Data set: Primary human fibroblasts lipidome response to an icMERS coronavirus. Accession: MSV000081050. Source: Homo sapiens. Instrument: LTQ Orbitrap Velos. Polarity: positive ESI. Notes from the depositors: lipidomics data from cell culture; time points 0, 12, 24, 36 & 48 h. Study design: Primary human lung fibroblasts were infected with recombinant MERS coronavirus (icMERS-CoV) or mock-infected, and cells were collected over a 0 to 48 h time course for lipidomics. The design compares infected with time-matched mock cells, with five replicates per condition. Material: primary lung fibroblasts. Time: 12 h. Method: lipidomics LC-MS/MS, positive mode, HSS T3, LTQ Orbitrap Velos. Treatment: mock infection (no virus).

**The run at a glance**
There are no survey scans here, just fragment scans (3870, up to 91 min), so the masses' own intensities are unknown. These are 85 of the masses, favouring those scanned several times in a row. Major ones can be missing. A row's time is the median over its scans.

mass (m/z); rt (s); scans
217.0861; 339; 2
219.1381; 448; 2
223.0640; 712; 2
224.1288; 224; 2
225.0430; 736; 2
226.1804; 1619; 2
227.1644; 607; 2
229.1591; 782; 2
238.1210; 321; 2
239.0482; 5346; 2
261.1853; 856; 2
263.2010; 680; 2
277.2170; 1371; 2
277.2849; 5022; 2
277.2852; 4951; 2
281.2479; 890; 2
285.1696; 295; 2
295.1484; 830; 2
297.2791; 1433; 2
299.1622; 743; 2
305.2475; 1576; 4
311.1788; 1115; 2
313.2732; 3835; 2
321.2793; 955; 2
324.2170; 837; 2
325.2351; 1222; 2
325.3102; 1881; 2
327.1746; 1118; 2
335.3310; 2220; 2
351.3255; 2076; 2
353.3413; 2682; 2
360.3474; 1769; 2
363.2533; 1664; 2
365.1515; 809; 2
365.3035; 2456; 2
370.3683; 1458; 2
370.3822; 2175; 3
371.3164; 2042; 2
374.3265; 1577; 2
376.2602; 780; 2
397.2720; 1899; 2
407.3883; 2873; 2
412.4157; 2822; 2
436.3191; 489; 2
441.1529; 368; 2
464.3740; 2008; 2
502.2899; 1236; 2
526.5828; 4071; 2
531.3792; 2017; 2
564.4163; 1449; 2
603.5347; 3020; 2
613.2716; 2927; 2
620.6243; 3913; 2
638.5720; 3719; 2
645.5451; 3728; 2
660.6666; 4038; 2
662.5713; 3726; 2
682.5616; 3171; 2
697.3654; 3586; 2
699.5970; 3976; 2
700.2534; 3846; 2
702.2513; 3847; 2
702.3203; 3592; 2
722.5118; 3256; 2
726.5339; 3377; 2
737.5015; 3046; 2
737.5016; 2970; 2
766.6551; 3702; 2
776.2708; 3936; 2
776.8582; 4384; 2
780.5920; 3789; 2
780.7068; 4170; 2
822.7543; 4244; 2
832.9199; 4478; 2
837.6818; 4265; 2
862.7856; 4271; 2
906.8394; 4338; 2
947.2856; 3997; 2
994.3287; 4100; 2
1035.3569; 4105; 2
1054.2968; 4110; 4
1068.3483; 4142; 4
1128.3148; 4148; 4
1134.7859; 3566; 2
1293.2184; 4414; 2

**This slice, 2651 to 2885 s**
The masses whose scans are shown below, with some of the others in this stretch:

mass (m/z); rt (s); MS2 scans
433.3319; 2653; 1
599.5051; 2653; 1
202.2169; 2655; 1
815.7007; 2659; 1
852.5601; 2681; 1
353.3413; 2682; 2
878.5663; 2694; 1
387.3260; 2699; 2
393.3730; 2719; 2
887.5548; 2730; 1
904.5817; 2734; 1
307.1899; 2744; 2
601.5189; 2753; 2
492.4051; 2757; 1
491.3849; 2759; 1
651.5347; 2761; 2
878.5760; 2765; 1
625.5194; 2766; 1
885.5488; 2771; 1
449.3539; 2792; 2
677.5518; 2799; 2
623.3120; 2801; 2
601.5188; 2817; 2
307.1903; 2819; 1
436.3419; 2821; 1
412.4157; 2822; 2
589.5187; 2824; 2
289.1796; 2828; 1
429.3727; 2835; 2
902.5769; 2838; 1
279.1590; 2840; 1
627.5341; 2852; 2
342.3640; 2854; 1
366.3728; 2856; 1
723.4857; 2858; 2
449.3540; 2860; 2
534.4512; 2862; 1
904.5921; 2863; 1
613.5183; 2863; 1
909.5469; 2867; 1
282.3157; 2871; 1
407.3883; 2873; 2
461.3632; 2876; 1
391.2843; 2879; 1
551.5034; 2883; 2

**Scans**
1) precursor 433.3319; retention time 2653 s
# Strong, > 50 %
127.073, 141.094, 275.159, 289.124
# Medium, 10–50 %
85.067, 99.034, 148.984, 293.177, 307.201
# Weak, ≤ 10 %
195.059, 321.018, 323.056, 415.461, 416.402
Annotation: Tentative composition C27H45O4+. Another ion of the same compound would help confirm this. Some main peaks are unassigned, so the spectrum may be mixed.

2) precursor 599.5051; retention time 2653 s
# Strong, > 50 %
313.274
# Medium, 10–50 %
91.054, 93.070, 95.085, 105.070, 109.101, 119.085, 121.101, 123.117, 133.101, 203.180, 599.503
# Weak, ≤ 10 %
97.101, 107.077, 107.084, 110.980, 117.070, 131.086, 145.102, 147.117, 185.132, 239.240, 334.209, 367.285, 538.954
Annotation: Tentative composition C39H67O4+.
Peak formulas, by exact mass: 91.054: C7H7+ | 93.070: C7H9+ | 95.085: C7H11+ | 97.101: C7H13+ | 105.070: C8H9+ | 109.101: C8H13+ | 117.070: C9H9+ | 119.085: C9H11+ | 121.101: C9H13+ | 123.117: C9H15+ | 131.086: C10H11+ | 133.101: C10H13+ | 145.102: C11H13+ | 147.117: C11H15+ | 185.132: C14H17+ | 203.180: C15H23+ | 313.274: C19H37O3+ | 367.285: C22H39O4+ | 599.503: C39H67O4+ (precursor)

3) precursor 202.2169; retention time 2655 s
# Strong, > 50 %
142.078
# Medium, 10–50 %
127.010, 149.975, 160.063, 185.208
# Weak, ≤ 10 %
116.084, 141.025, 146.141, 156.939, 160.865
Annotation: Tentative composition C12H28NO+. This scan alone may not settle the call. Some main peaks are unassigned, so the spectrum may be mixed.

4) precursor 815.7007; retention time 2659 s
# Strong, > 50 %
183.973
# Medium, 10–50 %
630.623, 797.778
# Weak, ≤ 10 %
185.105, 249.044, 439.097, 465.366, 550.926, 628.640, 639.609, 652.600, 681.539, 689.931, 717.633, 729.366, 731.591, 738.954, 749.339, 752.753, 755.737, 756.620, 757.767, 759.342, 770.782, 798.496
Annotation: Tentative composition C47H96N2O6P+. Some main peaks are unassigned, so the spectrum may be mixed.

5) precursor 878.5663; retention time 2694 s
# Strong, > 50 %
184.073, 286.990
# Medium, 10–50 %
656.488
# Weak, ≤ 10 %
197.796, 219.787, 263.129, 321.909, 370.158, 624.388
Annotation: PC 44:12, C52H80NO8P, [M+H]+; phosphatidylcholine by its class-specific fragments.
Peak formulas, by exact mass: 184.073: C5H15NO4P+ | 263.129: C15H19O4+

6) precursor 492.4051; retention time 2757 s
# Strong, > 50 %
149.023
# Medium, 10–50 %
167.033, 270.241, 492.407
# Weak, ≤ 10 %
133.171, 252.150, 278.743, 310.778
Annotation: Tentative composition C30H54NO4+. Likely class: Benzene and substituted derivatives.
Peak formulas, by exact mass: 149.023: C8H5O3+ | 492.407: C30H54NO4+ (precursor)

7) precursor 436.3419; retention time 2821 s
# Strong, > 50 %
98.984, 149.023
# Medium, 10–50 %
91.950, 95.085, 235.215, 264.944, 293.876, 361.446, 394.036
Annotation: Tentative composition C26H46NO4+.

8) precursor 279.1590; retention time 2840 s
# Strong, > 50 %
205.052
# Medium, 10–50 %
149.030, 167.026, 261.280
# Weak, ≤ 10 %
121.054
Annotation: Ion formula C16H23O4+; adduct and structure open. This scan alone may not settle the call. Some main peaks are unassigned, so the spectrum may be mixed.

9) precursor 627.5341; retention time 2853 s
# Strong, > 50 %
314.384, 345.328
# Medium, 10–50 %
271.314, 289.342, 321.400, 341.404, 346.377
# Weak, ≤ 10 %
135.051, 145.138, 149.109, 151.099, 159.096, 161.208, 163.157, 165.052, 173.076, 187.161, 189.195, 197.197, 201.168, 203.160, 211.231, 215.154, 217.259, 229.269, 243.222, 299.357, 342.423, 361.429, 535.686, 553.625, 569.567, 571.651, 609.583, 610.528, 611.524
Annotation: Tentative composition C41H71O4+. This scan alone may not settle the call. Some main peaks are unassigned, so the spectrum may be mixed.

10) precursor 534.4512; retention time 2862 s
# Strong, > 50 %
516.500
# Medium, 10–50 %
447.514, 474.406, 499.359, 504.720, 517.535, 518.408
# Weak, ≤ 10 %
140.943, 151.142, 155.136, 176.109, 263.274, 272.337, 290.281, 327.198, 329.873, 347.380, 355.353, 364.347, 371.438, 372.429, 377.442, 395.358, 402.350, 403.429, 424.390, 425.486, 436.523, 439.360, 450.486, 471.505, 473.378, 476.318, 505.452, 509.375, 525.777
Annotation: Tentative composition C33H60NO4+. This scan alone may not settle the call. Some main peaks are unassigned, so the spectrum may be mixed.

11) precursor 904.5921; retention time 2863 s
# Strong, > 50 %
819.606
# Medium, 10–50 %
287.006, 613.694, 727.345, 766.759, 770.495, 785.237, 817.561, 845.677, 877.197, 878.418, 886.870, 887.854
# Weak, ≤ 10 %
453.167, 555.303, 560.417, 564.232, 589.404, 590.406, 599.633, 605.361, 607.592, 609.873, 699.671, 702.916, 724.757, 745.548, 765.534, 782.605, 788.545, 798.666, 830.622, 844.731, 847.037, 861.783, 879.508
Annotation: Tentative composition C47H87NO13P+.

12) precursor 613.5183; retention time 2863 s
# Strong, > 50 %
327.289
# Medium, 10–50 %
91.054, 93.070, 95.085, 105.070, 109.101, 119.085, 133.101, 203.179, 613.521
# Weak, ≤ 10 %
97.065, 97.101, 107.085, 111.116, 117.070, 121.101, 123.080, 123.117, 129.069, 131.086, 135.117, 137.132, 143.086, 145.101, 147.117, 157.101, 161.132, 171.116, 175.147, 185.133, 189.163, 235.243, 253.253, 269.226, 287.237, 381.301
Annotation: Tentative composition C40H69O4+.
Peak formulas, by exact mass: 91.054: C7H7+ | 93.070: C7H9+ | 95.085: C7H11+ | 97.101: C7H13+ | 105.070: C8H9+ | 107.085: C8H11+ | 109.101: C8H13+ | 117.070: C9H9+ | 119.085: C9H11+ | 121.101: C9H13+ | 123.117: C9H15+ | 131.086: C10H11+ | 133.101: C10H13+ | 135.117: C10H15+ | 137.132: C10H17+ | 143.086: C11H11+ | 145.101: C11H13+ | 147.117: C11H15+ | 157.101: C12H13+ | 161.132: C12H17+ | 175.147: C13H19+ | 185.133: C14H17+ | 203.179: C15H23+ | 253.253: C17H33O+ | 269.226: C20H29+ | 327.289: C20H39O3+ | 381.301: C23H41O4+ | 613.521: C40H69O4+ (precursor)

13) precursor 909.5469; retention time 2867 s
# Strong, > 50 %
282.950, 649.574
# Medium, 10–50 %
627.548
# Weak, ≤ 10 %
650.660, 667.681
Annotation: Tentatively the lipid PI 38:4 (C47H83O13P, [M+Na]+). Another ion of the same compound would help confirm this.
Peak formulas, by exact mass: 282.950: C6H4O11P+

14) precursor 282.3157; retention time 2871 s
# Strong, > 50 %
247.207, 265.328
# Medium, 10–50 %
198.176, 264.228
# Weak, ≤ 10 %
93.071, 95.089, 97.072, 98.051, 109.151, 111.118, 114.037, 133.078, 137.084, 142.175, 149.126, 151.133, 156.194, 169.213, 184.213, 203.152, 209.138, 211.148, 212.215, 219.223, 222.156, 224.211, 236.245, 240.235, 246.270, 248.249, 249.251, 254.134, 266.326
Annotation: Tentative composition C19H40N+. This scan alone may not settle the call. Some main peaks are unassigned, so the spectrum may be mixed.

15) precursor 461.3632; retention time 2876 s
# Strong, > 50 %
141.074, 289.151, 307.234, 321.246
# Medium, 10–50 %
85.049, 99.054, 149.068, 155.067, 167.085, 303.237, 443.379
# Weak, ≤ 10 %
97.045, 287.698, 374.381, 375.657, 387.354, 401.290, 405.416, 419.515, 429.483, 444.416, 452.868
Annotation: Tentative composition C29H49O4+. This scan alone may not settle the call. Some main peaks are unassigned, so the spectrum may be mixed.

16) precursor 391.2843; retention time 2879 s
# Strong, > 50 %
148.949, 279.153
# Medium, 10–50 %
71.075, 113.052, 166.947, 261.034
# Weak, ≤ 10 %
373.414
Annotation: Tentative composition C24H39O4+. This scan alone may not settle the call. Some main peaks are unassigned, so the spectrum may be mixed.

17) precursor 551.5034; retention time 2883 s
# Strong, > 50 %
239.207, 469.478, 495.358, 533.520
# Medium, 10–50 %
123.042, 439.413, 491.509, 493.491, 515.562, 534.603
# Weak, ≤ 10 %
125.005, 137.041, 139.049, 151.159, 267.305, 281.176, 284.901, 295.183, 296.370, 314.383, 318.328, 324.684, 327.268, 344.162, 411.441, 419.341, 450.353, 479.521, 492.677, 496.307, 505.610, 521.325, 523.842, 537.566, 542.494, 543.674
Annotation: Ion formula C35H67O4+; adduct and structure open. This scan alone may not settle the call.

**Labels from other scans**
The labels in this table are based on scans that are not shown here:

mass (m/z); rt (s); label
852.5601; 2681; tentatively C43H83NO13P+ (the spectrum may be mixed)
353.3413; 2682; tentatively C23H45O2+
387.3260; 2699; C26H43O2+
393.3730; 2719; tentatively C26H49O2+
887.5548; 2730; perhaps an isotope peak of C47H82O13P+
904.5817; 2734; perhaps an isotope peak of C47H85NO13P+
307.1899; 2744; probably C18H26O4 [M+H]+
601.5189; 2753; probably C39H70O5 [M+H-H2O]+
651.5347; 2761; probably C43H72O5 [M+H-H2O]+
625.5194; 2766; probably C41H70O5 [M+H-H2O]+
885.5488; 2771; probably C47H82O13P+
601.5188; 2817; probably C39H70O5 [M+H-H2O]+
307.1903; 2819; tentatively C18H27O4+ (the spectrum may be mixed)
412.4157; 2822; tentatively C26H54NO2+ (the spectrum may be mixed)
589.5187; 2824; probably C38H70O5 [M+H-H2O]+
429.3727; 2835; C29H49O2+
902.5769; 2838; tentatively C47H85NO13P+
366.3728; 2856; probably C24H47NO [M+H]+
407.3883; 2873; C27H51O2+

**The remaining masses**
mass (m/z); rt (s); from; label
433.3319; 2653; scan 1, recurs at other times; tentatively C27H45O4+ (the spectrum may be mixed) (perhaps background, or a peak's tail)
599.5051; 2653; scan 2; tentatively C39H67O4+
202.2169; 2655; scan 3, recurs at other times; tentatively C12H28NO+ (the spectrum may be mixed) (perhaps background, or a peak's tail)
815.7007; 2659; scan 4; tentatively C47H96N2O6P+ (the spectrum may be mixed)
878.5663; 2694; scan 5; PC 44:12, C52H80NO8P [M+H]+
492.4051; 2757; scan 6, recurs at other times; tentatively C30H54NO4+ (perhaps background, or a peak's tail)
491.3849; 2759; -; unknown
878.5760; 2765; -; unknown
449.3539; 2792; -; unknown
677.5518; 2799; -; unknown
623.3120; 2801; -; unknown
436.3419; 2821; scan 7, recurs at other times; tentatively C26H46NO4+ (perhaps background, or a peak's tail)
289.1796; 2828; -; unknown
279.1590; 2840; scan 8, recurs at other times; probably C16H23O4+ (the spectrum may be mixed) (perhaps background, or a peak's tail)
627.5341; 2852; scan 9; tentatively C41H71O4+ (the spectrum may be mixed)
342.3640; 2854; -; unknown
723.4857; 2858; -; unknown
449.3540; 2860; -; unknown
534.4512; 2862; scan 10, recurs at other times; tentatively C33H60NO4+ (the spectrum may be mixed) (perhaps background, or a peak's tail)
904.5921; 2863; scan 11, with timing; probably [M+NH4]+ of the molecule that gives 909.5469 (tentatively PI 38:4)
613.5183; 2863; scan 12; tentatively C40H69O4+
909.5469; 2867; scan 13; tentatively PI 38:4, C47H83O13P [M+Na]+
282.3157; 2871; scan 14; tentatively C19H40N+ (the spectrum may be mixed)
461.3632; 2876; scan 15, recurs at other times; tentatively C29H49O4+ (the spectrum may be mixed) (perhaps background, or a peak's tail)
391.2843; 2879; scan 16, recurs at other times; tentatively C24H39O4+ (the spectrum may be mixed) (perhaps background, or a peak's tail)
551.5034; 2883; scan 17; probably C35H67O4+

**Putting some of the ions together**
- At 2867 s, 2 masses probably come from one molecule, tentatively PI 38:4 (C47H83O13P): 909.5469 [M+Na]+ and 904.5921 [M+NH4]+.